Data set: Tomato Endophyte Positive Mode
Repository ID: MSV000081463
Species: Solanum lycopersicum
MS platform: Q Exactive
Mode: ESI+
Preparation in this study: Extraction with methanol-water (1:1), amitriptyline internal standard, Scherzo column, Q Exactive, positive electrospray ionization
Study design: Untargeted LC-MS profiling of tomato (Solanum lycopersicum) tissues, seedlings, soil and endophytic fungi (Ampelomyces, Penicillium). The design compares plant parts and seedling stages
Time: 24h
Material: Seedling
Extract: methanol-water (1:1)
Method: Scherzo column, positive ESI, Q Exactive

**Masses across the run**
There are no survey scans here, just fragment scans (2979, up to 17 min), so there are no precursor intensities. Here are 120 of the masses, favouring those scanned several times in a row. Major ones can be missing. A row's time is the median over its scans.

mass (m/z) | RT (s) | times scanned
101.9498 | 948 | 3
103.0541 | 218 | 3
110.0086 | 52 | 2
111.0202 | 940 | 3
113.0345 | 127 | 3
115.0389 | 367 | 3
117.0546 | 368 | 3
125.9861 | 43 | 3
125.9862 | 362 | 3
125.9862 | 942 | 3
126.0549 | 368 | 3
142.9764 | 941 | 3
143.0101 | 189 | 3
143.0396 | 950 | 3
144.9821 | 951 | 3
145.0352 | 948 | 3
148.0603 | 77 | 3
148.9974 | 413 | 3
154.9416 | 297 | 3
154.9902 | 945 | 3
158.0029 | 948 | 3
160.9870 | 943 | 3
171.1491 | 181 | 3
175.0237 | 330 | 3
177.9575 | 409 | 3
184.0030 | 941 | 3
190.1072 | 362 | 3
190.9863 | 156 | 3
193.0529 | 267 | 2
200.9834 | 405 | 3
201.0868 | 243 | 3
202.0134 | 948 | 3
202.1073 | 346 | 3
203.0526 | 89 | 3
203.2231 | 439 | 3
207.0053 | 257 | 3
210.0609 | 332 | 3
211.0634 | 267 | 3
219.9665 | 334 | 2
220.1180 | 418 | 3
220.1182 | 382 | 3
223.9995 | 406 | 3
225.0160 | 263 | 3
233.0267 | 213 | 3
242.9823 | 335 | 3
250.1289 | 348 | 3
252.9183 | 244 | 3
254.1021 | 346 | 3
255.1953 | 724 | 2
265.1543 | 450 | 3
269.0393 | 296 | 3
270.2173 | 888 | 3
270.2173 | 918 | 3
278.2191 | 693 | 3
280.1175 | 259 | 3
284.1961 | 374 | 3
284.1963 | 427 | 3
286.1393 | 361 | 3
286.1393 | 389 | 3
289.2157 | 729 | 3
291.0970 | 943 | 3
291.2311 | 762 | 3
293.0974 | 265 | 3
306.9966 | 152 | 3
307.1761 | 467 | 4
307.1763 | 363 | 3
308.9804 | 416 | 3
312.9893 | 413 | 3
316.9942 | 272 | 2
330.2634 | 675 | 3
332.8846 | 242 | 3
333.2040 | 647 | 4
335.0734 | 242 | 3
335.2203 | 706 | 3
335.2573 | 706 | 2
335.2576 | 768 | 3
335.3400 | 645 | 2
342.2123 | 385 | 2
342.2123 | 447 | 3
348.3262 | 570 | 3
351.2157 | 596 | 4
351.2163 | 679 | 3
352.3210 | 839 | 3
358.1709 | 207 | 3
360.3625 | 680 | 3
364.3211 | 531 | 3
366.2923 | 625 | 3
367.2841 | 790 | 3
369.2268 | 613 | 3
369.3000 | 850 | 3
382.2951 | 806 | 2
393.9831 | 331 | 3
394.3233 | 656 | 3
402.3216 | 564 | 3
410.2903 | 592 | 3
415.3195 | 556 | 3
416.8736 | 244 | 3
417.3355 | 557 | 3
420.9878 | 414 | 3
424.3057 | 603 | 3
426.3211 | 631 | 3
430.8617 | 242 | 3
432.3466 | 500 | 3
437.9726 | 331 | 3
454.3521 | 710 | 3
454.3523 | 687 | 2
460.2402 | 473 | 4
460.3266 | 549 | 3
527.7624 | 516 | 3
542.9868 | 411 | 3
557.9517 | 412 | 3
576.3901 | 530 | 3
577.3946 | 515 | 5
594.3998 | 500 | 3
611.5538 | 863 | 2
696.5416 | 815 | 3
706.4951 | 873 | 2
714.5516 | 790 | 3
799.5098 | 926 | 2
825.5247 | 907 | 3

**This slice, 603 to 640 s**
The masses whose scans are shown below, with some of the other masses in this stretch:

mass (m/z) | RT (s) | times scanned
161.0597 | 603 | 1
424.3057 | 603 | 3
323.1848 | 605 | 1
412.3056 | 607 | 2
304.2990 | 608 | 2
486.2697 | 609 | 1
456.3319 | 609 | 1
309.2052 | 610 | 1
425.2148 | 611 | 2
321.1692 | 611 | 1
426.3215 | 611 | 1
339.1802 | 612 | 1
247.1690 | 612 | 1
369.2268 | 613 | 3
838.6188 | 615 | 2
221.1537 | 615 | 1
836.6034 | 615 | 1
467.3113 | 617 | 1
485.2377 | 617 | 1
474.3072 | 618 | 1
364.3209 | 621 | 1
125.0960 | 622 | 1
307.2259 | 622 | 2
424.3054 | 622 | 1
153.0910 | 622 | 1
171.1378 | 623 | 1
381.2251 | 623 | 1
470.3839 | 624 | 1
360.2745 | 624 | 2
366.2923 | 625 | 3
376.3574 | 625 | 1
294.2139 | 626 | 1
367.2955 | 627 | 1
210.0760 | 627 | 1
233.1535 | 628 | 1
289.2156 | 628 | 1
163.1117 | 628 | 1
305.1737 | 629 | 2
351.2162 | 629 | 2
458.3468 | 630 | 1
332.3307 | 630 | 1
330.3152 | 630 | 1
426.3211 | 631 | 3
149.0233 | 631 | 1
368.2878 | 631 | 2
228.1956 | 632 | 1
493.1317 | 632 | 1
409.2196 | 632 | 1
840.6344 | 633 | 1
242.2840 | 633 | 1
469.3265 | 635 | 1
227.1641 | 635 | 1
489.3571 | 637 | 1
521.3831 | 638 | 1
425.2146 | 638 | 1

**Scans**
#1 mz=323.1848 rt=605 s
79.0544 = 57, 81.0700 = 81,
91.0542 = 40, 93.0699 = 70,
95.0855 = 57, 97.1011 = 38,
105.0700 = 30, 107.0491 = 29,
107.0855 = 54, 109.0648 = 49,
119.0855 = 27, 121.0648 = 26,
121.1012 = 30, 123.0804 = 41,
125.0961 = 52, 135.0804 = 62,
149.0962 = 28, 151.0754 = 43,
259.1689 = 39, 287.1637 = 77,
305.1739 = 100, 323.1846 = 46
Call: Composition C18H27O5+; not identified further.
Annotated peaks:
323.1846 C18H27O5+ precursor
305.1739 C18H25O4+ (H2O lost)
287.1637 C18H23O3+ (2 H2O lost)
259.1689 C17H23O2+ (CH2O2 + H2O lost)
151.0754 C9H11O2+
149.0962 C10H13O+
135.0804 C9H11O+
125.0961 C8H13O+
123.0804 C8H11O+
121.1012 C9H13+
121.0648 C8H9O+
119.0855 C9H11+
109.0648 C7H9O+
107.0855 C8H11+
107.0491 C7H7O+
105.0700 C8H9+
97.1011 C7H13+
95.0855 C7H11+
93.0699 C7H9+
91.0542 C7H7+
81.0700 C6H9+
79.0544 C6H7+

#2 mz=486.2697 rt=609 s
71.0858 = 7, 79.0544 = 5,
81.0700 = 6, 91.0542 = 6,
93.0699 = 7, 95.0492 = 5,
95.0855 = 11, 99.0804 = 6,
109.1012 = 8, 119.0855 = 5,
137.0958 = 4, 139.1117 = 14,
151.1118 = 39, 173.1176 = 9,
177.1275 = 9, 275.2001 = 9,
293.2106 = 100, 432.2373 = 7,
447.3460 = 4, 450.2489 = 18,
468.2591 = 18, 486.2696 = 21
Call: Composition C24H40NO9+; not identified further.
Annotated peaks:
486.2696 C24H40NO9+ precursor
468.2591 C24H38NO8+ (H2O lost)
450.2489 C24H36NO7+ (2 H2O lost)
432.2373 C24H34NO6+ (3 H2O lost)
293.2106 C18H29O3+
275.2001 C18H27O2+
177.1275 C12H17O+
173.1176 C9H17O3+
151.1118 C10H15O+
139.1117 C9H15O+
137.0958 C9H13O+
119.0855 C9H11+
109.1012 C8H13+
99.0804 C6H11O+
95.0855 C7H11+
95.0492 C6H7O+
93.0699 C7H9+
91.0542 C7H7+
81.0700 C6H9+
79.0544 C6H7+
71.0858 C5H11+

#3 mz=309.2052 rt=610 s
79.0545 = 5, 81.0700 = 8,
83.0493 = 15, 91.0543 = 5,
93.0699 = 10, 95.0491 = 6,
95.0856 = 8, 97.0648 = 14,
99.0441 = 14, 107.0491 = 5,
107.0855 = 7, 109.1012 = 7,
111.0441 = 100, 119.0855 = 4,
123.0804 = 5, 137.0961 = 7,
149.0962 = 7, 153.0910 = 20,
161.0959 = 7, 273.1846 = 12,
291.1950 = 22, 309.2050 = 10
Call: Composition C18H29O4+; not identified further.
Annotated peaks:
309.2050 C18H29O4+ precursor
291.1950 C18H27O3+ (H2O lost)
273.1846 C18H25O2+ (2 H2O lost)
161.0959 C11H13O+
153.0910 C9H13O2+
149.0962 C10H13O+
137.0961 C9H13O+
123.0804 C8H11O+
119.0855 C9H11+
111.0441 C6H7O2+
109.1012 C8H13+
107.0855 C8H11+
107.0491 C7H7O+
99.0441 C5H7O2+
97.0648 C6H9O+
95.0856 C7H11+
95.0491 C6H7O+
93.0699 C7H9+
91.0543 C7H7+
83.0493 C5H7O+
81.0700 C6H9+
79.0545 C6H7+

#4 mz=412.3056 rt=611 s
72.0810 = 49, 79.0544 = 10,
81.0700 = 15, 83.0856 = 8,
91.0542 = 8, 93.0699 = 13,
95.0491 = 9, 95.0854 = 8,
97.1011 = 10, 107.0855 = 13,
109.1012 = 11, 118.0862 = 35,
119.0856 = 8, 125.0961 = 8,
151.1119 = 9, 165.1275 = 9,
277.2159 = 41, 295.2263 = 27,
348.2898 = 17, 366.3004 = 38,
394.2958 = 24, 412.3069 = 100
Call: C23H42NO5+; most likely C23H41NO5 as [M+H]+. No structure assigned. Likely class: Carboxylic acids and derivatives.
Annotated peaks:
412.3069 C23H42NO5+ precursor
394.2958 C23H40NO4+ (H2O lost)
366.3004 C22H40NO3+ (CH2O2 lost)
348.2898 C22H38NO2+ (CH2O2 + H2O lost)
295.2263 C18H31O3+
277.2159 C18H29O2+
165.1275 C11H17O+
151.1119 C10H15O+
125.0961 C8H13O+
119.0856 C9H11+
118.0862 C5H12NO2+
109.1012 C8H13+
107.0855 C8H11+
97.1011 C7H13+
95.0854 C7H11+
95.0491 C6H7O+
93.0699 C7H9+
91.0542 C7H7+
83.0856 C6H11+
81.0700 C6H9+
79.0544 C6H7+
72.0810 C4H10N+

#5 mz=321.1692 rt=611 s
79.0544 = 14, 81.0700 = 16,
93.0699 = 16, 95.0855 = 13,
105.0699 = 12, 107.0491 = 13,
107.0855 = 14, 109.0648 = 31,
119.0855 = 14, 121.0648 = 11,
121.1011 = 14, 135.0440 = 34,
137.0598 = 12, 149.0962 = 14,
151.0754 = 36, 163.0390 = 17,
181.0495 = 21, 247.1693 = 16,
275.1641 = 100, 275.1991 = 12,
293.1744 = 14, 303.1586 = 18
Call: Composition C18H25O5+; not identified further.
Annotated peaks:
303.1586 C18H23O4+ (H2O lost)
293.1744 C17H25O4+ (CO lost)
275.1641 C17H23O3+ (CH2O2 lost)
247.1693 C16H23O2+ (C2H2O3 lost)
181.0495 C9H9O4+
163.0390 C9H7O3+
151.0754 C9H11O2+
149.0962 C10H13O+
137.0598 C8H9O2+
135.0440 C8H7O2+
121.1011 C9H13+
121.0648 C8H9O+
119.0855 C9H11+
109.0648 C7H9O+
107.0855 C8H11+
107.0491 C7H7O+
105.0699 C8H9+
95.0855 C7H11+
93.0699 C7H9+
81.0700 C6H9+
79.0544 C6H7+

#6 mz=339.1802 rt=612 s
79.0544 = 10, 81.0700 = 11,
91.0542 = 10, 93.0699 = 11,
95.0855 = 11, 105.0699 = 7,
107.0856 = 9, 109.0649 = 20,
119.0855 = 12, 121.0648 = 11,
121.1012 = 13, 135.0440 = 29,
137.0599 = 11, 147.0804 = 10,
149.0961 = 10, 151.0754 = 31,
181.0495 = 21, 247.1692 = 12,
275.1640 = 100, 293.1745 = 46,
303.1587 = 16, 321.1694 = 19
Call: Composition C18H27O6+; not identified further.
Annotated peaks:
321.1694 C18H25O5+ (H2O lost)
303.1587 C18H23O4+ (2 H2O lost)
293.1745 C17H25O4+ (CH2O2 lost)
275.1640 C17H23O3+ (CH2O2 + H2O lost)
247.1692 C16H23O2+ (C2H4O4 lost)
181.0495 C9H9O4+
151.0754 C9H11O2+
149.0961 C10H13O+
147.0804 C10H11O+
137.0599 C8H9O2+
135.0440 C8H7O2+
121.1012 C9H13+
121.0648 C8H9O+
119.0855 C9H11+
109.0649 C7H9O+
107.0856 C8H11+
105.0699 C8H9+
95.0855 C7H11+
93.0699 C7H9+
91.0542 C7H7+
81.0700 C6H9+
79.0544 C6H7+

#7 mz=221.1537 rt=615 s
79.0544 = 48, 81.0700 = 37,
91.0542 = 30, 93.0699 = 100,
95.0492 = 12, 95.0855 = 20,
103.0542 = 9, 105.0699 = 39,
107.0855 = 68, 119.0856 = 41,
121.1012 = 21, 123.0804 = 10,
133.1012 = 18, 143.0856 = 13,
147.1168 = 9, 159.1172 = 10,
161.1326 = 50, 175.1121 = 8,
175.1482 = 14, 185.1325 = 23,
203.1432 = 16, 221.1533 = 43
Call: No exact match. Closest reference: Walleminone, C=C1CC(O)C(O)C(C)C(=O)CC2C1CC2(C)C ([M+H-H2O]+ 235.1693), shifted by -14.0157 (-CH2). Ion formula C14H21O2+. The formula is firmer than the structure.
Annotated peaks:
221.1533 C14H21O2+ precursor
203.1432 C14H19O+ (H2O lost)
185.1325 C14H17+ (2 H2O lost)
175.1482 C13H19+ (CH2O2 lost)
175.1121 C12H15O+ (C2H6O lost)
161.1326 C12H17+ (C2H4O2 lost)
159.1172 C12H15+ (C2H6O2 lost)
147.1168 C11H15+ (C3H6O2 lost)
143.0856 C11H11+
133.1012 C10H13+ (C4H8O2 lost)
123.0804 C8H11O+ (C6H10O lost)
121.1012 C9H13+
119.0856 C9H11+
107.0855 C8H11+
105.0699 C8H9+
103.0542 C8H7+
95.0855 C7H11+
95.0492 C6H7O+
93.0699 C7H9+
91.0542 C7H7+
81.0700 C6H9+
79.0544 C6H7+

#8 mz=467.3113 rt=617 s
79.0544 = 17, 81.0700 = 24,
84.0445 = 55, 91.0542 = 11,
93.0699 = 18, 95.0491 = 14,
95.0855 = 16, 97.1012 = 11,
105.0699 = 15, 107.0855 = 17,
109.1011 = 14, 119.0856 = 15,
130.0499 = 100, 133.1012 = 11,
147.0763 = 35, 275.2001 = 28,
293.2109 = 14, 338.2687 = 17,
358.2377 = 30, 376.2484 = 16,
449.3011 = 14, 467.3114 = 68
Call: Composition C25H43N2O6+; not identified further.
Annotated peaks:
467.3114 C25H43N2O6+ precursor
449.3011 C25H41N2O5+ (H2O lost)
376.2484 C22H34NO4+ (C3H9NO2 lost)
358.2377 C22H32NO3+
338.2687 C20H36NO3+
293.2109 C18H29O3+
275.2001 C18H27O2+
147.0763 C5H11N2O3+
133.1012 C10H13+
130.0499 C5H8NO3+
119.0856 C9H11+
109.1011 C8H13+
107.0855 C8H11+
105.0699 C8H9+
97.1012 C7H13+
95.0855 C7H11+
95.0491 C6H7O+
93.0699 C7H9+
91.0542 C7H7+
84.0445 C4H6NO+
81.0700 C6H9+
79.0544 C6H7+

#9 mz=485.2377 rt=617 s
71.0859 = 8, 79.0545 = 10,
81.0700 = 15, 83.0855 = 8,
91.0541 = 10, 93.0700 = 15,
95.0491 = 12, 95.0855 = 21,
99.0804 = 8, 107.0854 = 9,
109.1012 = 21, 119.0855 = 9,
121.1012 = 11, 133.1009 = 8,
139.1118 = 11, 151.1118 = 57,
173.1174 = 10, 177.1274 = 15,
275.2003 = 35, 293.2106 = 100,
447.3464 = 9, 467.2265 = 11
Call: Composition C24H37O10+; not identified further.
Annotated peaks:
467.2265 C24H35O9+ (H2O lost)
293.2106 C18H29O3+
275.2003 C18H27O2+
177.1274 C12H17O+
173.1174 C9H17O3+
151.1118 C10H15O+
139.1118 C9H15O+
133.1009 C10H13+
121.1012 C9H13+
119.0855 C9H11+
109.1012 C8H13+
107.0854 C8H11+
99.0804 C6H11O+
95.0855 C7H11+
95.0491 C6H7O+
93.0700 C7H9+
91.0541 C7H7+
83.0855 C6H11+
81.0700 C6H9+
79.0545 C6H7+
71.0859 C5H11+

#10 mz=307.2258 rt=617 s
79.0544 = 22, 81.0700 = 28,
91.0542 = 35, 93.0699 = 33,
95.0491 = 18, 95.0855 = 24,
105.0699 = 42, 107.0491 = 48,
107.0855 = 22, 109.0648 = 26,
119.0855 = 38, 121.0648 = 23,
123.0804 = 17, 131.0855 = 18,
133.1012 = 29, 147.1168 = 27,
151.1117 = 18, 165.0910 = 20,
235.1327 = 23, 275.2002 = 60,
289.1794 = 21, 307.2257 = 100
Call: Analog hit: 8-[3-oxo-2-[(E)-pent-2-enyl]cyclopenten-1-yl]octanoic acid | CCC=CCC1=C(CCCCCCCC(=O)O)CCC1=O | [M+H]+ | delta +14.0157 | +CH2. So [M+H]+ of C19H30O3. The link is tentative.
Annotated peaks:
307.2257 C19H31O3+ precursor
275.2002 C18H27O2+ (CH4O lost)
151.1117 C10H15O+
147.1168 C11H15+
133.1012 C10H13+
131.0855 C10H11+
123.0804 C8H11O+
121.0648 C8H9O+
119.0855 C9H11+
109.0648 C7H9O+
107.0855 C8H11+
107.0491 C7H7O+
105.0699 C8H9+
95.0855 C7H11+
95.0491 C6H7O+
93.0699 C7H9+
91.0542 C7H7+
81.0700 C6H9+
79.0544 C6H7+

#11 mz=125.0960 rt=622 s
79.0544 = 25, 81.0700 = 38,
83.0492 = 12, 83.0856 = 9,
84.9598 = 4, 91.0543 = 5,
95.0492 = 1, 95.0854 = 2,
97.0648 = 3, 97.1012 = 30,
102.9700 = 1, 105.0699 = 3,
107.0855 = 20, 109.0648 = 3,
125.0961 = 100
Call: Composition C8H13O+; not identified further. Possibly formed in the source.
Annotated peaks:
125.0961 C8H13O+ precursor
109.0648 C7H9O+ (CH4 lost)
107.0855 C8H11+ (H2O lost)
97.1012 C7H13+ (CO lost)
97.0648 C6H9O+ (C2H4 lost)
95.0854 C7H11+ (CH2O lost)
91.0543 C7H7+
83.0856 C6H11+ (C2H2O lost)
83.0492 C5H7O+ (C3H6 lost)
81.0700 C6H9+ (C2H4O lost)
79.0544 C6H7+ (C2H6O lost)

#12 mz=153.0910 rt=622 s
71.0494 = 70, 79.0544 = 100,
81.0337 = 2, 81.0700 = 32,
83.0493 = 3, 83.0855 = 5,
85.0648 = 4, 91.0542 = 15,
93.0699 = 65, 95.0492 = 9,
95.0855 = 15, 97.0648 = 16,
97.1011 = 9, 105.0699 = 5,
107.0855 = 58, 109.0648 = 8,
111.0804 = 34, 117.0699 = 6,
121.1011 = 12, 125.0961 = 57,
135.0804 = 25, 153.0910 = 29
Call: Composition C9H13O2+; not identified further.
Annotated peaks:
153.0910 C9H13O2+ precursor
135.0804 C9H11O+ (H2O lost)
125.0961 C8H13O+ (CO lost)
117.0699 C9H9+ (2 H2O lost)
111.0804 C7H11O+ (C2H2O lost)
109.0648 C7H9O+ (C2H4O lost)
107.0855 C8H11+ (CH2O2 lost)
105.0699 C8H9+ (CH4O2 lost)
97.1011 C7H13+ (C2O2 lost)
97.0648 C6H9O+ (C3H4O lost)
95.0855 C7H11+ (C2H2O2 lost)
95.0492 C6H7O+ (C3H6O lost)
93.0699 C7H9+ (C2H4O2 lost)
91.0542 C7H7+ (C2H6O2 lost)
83.0855 C6H11+ (C3H2O2 lost)
81.0700 C6H9+ (C3H4O2 lost)
79.0544 C6H7+ (C3H6O2 lost)
71.0494 C4H7O+ (C5H6O lost)

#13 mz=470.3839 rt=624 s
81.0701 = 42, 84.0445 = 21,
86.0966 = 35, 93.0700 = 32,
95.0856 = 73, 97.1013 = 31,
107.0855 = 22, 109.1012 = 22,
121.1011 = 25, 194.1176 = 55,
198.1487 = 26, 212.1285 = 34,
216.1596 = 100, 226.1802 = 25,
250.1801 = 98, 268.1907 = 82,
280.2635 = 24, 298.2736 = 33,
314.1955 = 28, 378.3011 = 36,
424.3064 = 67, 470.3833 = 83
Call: Ion formula probably C27H52NO5+. A better scan would help confirm this.
Annotated peaks:
470.3833 C27H52NO5+ precursor
314.1955 C16H28NO5+
298.2736 C18H36NO2+
280.2635 C18H34NO+
268.1907 C15H26NO3+
250.1801 C15H24NO2+
226.1802 C13H24NO2+
216.1596 C11H22NO3+
212.1285 C11H18NO3+
198.1487 C11H20NO2+
194.1176 C11H16NO2+
121.1011 C9H13+
109.1012 C8H13+
107.0855 C8H11+
97.1013 C7H13+
95.0856 C7H11+
93.0700 C7H9+
86.0966 C5H12N+
84.0445 C4H6NO+
81.0701 C6H9+

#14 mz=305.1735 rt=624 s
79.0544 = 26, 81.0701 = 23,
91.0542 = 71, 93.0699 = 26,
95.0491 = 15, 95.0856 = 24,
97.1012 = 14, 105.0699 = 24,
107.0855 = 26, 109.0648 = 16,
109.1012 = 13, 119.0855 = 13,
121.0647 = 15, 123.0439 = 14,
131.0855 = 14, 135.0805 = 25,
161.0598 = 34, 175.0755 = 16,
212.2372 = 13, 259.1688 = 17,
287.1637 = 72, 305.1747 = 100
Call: Ion formula probably C18H25O4+.
Annotated peaks:
305.1747 C18H25O4+ precursor
287.1637 C18H23O3+ (H2O lost)
259.1688 C17H23O2+ (CH2O2 lost)
175.0755 C11H11O2+
161.0598 C10H9O2+
135.0805 C9H11O+
131.0855 C10H11+
123.0439 C7H7O2+
121.0647 C8H9O+
119.0855 C9H11+
109.1012 C8H13+
109.0648 C7H9O+
107.0855 C8H11+
105.0699 C8H9+
97.1012 C7H13+
95.0856 C7H11+
95.0491 C6H7O+
93.0699 C7H9+
91.0542 C7H7+
81.0701 C6H9+
79.0544 C6H7+

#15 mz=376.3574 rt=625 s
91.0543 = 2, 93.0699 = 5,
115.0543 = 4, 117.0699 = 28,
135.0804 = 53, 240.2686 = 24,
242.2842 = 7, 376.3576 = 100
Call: Composition C25H46NO+; not identified further. Likely class: Benzene and substituted derivatives.
Possible structures for C25H46NO [M]+ (probability):
[2-(1-hydroxyethyl)phenyl]methyl-dimethyl-tetradecylazanium, CCCCCCCCCCCCCC[N+](C)(C)Cc1ccccc1C(C)O, p=13%
something else, p=87%
Annotated peaks:
376.3576 C25H46NO+ precursor
242.2842 C16H36N+
240.2686 C16H34N+
135.0804 C9H11O+
117.0699 C9H9+
115.0543 C9H7+
93.0699 C7H9+

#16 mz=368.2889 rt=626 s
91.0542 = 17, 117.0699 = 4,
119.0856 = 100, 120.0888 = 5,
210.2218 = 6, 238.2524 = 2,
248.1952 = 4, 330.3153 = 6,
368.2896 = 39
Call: Ion formula probably C23H41ClN+. The selected precursor is its M+2 isotope peak.

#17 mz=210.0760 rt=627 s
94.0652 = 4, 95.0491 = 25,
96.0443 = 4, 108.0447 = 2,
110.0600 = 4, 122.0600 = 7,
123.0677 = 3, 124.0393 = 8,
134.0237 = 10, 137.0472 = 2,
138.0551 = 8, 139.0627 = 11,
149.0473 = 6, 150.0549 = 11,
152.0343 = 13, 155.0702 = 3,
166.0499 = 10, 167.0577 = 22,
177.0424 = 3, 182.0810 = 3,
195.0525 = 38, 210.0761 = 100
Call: Composition C10H12NO4+; not identified further.
Annotated peaks:
210.0761 C10H12NO4+ precursor
195.0525 C9H9NO4+•
182.0810 C9H12NO3+ (CO lost)
167.0577 C8H9NO3+•
166.0499 C8H8NO3+ (C2H4O lost)
155.0702 C8H11O3+ (C2HNO lost)
152.0343 C7H6NO3+ (C3H6O lost)
150.0549 C8H8NO2+ (C2H4O2 lost)
149.0473 C8H7NO2+•
139.0627 C7H9NO2+•
138.0551 C7H8NO2+ (C3H4O2 lost)
134.0237 C7H4NO2+ (C3H8O2 lost)
124.0393 C6H6NO2+ (C4H6O2 lost)
122.0600 C7H8NO+ (C3H4O3 lost)
110.0600 C6H8NO+
108.0447 C6H6NO+
96.0443 C5H6NO+
95.0491 C6H7O+
94.0652 C6H8N+

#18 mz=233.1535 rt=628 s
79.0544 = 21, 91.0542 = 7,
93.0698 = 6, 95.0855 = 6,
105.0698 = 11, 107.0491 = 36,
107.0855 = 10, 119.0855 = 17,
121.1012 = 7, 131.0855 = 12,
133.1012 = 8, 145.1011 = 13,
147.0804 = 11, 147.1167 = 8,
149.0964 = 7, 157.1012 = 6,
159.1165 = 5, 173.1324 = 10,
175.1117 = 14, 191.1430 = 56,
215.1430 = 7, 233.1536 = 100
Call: Composition C15H21O2+; not identified further.
Annotated peaks:
233.1536 C15H21O2+ precursor
215.1430 C15H19O+ (H2O lost)
191.1430 C13H19O+ (C2H2O lost)
175.1117 C12H15O+ (C3H6O lost)
173.1324 C13H17+ (C2H4O2 lost)
159.1165 C12H15+ (C3H6O2 lost)
157.1012 C12H13+ (C3H8O2 lost)
149.0964 C10H13O+ (C5H8O lost)
147.1167 C11H15+ (C4H6O2 lost)
147.0804 C10H11O+ (C5H10O lost)
145.1011 C11H13+ (C4H8O2 lost)
133.1012 C10H13+
131.0855 C10H11+
121.1012 C9H13+
119.0855 C9H11+
107.0855 C8H11+
107.0491 C7H7O+
105.0698 C8H9+
95.0855 C7H11+
93.0698 C7H9+
91.0542 C7H7+
79.0544 C6H7+

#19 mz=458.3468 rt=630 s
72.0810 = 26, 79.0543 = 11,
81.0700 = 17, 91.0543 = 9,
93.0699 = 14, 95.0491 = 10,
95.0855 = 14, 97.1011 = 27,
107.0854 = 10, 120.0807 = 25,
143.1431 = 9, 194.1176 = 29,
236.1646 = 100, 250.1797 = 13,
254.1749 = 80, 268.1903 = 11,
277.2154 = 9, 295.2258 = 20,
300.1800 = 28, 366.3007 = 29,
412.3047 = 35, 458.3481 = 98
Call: Ranked ion formulas (unconfirmed): C25H48NO6+ 0.85. Under C25H48NO6+: assigned ions: 412.3047 C23H42NO5+, 366.3007 C22H40NO3+, 300.1800 C15H26NO5+, 295.2258 C18H31O3+, 268.1903 C15H26NO3+, 254.1749 C14H24NO3+, 250.1797 C15H24NO2+, 236.1646 C14H22NO2+, 194.1176 C11H16NO2+, 143.1431 C9H19O+, 120.0807 C8H10N+, 107.0854 C8H11+, 97.1011 C7H13+, 95.0855 C7H11+, 95.0491 C6H7O+, 93.0699 C7H9+, 91.0543 C7H7+, 81.0700 C6H9+, 79.0543 C6H7+, 72.0810 C4H10N+. Precursor loses C2H6O to 412.3047.

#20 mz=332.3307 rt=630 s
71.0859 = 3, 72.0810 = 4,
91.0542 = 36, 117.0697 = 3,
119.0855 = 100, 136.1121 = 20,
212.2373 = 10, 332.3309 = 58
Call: Composition C23H42N+; not identified further. Likely class: Benzene and substituted derivatives.
Annotated peaks:
332.3309 C23H42N+ precursor
212.2373 C14H30N+
136.1121 C9H14N+
119.0855 C9H11+
91.0542 C7H7+

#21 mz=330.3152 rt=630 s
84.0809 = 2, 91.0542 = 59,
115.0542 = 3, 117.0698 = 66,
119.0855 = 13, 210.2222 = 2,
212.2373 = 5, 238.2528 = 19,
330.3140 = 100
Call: Composition C23H40N+; not identified further.
Annotated peaks:
330.3140 C23H40N+ precursor
238.2528 C16H32N+ (C7H8 lost)
212.2373 C14H30N+
119.0855 C9H11+
117.0698 C9H9+
115.0542 C9H7+
91.0542 C7H7+

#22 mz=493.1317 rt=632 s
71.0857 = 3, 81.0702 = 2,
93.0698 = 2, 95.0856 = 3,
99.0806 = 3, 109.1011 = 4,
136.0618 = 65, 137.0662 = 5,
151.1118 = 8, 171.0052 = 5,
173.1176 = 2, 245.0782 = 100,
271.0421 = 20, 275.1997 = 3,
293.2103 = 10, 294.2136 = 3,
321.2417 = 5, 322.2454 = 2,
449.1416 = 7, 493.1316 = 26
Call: C21H26NaO12+; most likely C21H26O12 as [M+Na]+. No structure assigned.
Possible structures for C21H26O12 [M+Na]+ (probability):
CCCCOC(=O)c1ccccc1C(=O)OC1OC(COC(=O)CC(=O)O)C(O)C(O)C1O (in silico), p=14%
something else, p=86%
Annotated peaks:
493.1316 C21H26NaO12+ precursor
449.1416 C20H26NaO10+ (CO2 lost)
271.0421 C9H12NaO8+
245.0782 C12H14NaO4+
151.1118 C10H15O+

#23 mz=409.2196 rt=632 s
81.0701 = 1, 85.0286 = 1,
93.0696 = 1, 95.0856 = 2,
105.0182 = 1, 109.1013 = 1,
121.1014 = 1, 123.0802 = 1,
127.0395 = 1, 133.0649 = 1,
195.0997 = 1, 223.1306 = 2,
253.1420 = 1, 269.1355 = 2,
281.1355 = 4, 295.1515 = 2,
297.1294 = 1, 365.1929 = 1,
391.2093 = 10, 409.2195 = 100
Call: Ion formula probably C20H34NaO7+.
Annotated peaks:
409.2195 C20H34NaO7+ precursor
391.2093 C20H32NaO6+ (H2O lost)
365.1929 C18H30NaO6+ (C2H4O lost)
297.1294 C13H22NaO6+
295.1515 C14H24NaO5+
281.1355 C13H22NaO5+
269.1355 C12H22NaO5+
253.1420 C12H22NaO4+
223.1306 C11H20NaO3+
195.0997 C9H16NaO3+
133.0649 C9H9O+
127.0395 C6H7O3+
123.0802 C8H11O+
121.1014 C9H13+
109.1013 C8H13+
105.0182 C3H5O4+
95.0856 C7H11+
93.0696 C7H9+
85.0286 C4H5O2+
81.0701 C6H9+

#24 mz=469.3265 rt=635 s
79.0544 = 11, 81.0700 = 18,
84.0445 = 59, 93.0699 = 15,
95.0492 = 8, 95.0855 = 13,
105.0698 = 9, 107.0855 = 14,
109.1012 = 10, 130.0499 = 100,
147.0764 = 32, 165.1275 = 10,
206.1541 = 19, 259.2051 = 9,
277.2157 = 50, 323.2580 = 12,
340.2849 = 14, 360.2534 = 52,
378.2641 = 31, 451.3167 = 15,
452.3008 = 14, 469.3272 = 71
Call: C25H45N2O6+; most likely C25H44N2O6 as [M+H]+. No structure assigned. Likely class: Carboxylic acids and derivatives.
Annotated peaks:
469.3272 C25H45N2O6+ precursor
452.3008 C25H42NO6+ (NH3 lost)
451.3167 C25H43N2O5+ (H2O lost)
378.2641 C22H36NO4+ (C3H9NO2 lost)
360.2534 C22H34NO3+
340.2849 C20H38NO3+
323.2580 C20H35O3+
277.2157 C18H29O2+
259.2051 C18H27O+
206.1541 C13H20NO+
165.1275 C11H17O+
147.0764 C5H11N2O3+
130.0499 C5H8NO3+
109.1012 C8H13+
107.0855 C8H11+
105.0698 C8H9+
95.0855 C7H11+
95.0492 C6H7O+
93.0699 C7H9+
84.0445 C4H6NO+
81.0700 C6H9+
79.0544 C6H7+

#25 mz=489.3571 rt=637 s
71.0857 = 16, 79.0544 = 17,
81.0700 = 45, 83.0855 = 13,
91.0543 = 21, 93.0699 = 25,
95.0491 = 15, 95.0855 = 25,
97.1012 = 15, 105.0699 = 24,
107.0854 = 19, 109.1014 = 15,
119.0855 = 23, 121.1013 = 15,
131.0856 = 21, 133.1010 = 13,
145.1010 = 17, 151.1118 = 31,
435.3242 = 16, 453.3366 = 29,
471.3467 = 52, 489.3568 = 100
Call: Composition C30H49O5+; not identified further.
Annotated peaks:
489.3568 C30H49O5+ precursor
471.3467 C30H47O4+ (H2O lost)
453.3366 C30H45O3+ (2 H2O lost)
435.3242 C30H43O2+ (3 H2O lost)
151.1118 C10H15O+
145.1010 C11H13+
133.1010 C10H13+
131.0856 C10H11+
121.1013 C9H13+
119.0855 C9H11+
109.1014 C8H13+
107.0854 C8H11+
105.0699 C8H9+
97.1012 C7H13+
95.0855 C7H11+
95.0491 C6H7O+
93.0699 C7H9+
91.0543 C7H7+
83.0855 C6H11+
81.0700 C6H9+
79.0544 C6H7+
71.0857 C5H11+

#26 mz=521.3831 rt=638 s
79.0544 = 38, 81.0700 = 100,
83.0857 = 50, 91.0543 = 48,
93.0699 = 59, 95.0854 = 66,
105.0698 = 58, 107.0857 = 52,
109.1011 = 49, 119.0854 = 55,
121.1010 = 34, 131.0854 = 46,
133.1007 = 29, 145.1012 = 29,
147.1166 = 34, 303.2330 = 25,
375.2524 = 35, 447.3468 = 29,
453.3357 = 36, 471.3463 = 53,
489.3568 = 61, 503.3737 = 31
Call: C31H53O6+; most likely C31H52O6 as [M+H]+. No structure assigned.
Annotated peaks:
503.3737 C31H51O5+ (H2O lost)
489.3568 C30H49O5+ (CH4O lost)
471.3463 C30H47O4+
453.3357 C30H45O3+
447.3468 C28H47O4+ (C3H6O2 lost)
375.2524 C23H35O4+
303.2330 C20H31O2+
147.1166 C11H15+
145.1012 C11H13+
133.1007 C10H13+
131.0854 C10H11+
121.1010 C9H13+
119.0854 C9H11+
109.1011 C8H13+
107.0857 C8H11+
105.0698 C8H9+
95.0854 C7H11+
93.0699 C7H9+
91.0543 C7H7+
83.0857 C6H11+
81.0700 C6H9+
79.0544 C6H7+

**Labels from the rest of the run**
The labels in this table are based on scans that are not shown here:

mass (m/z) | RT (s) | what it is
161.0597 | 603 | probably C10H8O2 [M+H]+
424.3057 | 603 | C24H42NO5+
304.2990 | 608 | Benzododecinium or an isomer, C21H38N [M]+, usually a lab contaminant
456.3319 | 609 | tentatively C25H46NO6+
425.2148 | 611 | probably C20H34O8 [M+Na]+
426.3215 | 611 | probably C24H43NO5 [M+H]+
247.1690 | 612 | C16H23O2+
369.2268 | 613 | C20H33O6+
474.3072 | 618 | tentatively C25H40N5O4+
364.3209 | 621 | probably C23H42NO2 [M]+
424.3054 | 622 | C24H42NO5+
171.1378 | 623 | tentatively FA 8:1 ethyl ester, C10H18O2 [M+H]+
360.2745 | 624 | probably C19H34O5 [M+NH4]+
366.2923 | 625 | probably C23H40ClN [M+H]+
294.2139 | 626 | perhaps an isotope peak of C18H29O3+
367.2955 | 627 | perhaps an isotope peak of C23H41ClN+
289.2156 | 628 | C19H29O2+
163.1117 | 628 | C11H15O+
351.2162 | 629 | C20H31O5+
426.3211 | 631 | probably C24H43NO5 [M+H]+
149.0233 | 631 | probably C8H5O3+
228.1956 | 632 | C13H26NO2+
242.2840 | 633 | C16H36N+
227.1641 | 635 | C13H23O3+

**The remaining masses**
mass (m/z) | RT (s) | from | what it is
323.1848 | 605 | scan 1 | C18H27O5+
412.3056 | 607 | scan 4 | probably C23H41NO5 [M+H]+
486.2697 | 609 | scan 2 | C24H40NO9+
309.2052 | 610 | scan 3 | C18H29O4+
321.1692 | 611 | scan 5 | C18H25O5+
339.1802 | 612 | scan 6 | C18H27O6+
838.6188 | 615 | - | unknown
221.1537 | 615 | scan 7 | C14H21O2+
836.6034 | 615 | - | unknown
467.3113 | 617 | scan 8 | C25H43N2O6+
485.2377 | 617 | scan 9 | C24H37O10+
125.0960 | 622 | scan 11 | C8H13O+
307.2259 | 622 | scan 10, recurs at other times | probably C19H30O3 [M+H]+ (perhaps background, or a peak's tail)
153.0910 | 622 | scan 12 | C9H13O2+
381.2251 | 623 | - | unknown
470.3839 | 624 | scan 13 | tentatively C27H52NO5+
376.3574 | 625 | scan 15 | C25H46NO+
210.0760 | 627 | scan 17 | C10H12NO4+
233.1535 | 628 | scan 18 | C15H21O2+
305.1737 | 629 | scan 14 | tentatively C18H25O4+
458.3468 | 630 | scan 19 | unknown
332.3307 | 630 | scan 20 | C23H42N+
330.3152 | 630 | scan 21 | C23H40N+
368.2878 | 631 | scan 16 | perhaps an isotope peak of C23H41ClN+
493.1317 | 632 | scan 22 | probably C21H26O12 [M+Na]+
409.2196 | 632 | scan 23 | tentatively C20H34NaO7+
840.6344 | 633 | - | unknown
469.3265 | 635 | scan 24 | probably C25H44N2O6 [M+H]+
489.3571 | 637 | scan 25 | C30H49O5+
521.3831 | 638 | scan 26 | probably C31H52O6 [M+H]+
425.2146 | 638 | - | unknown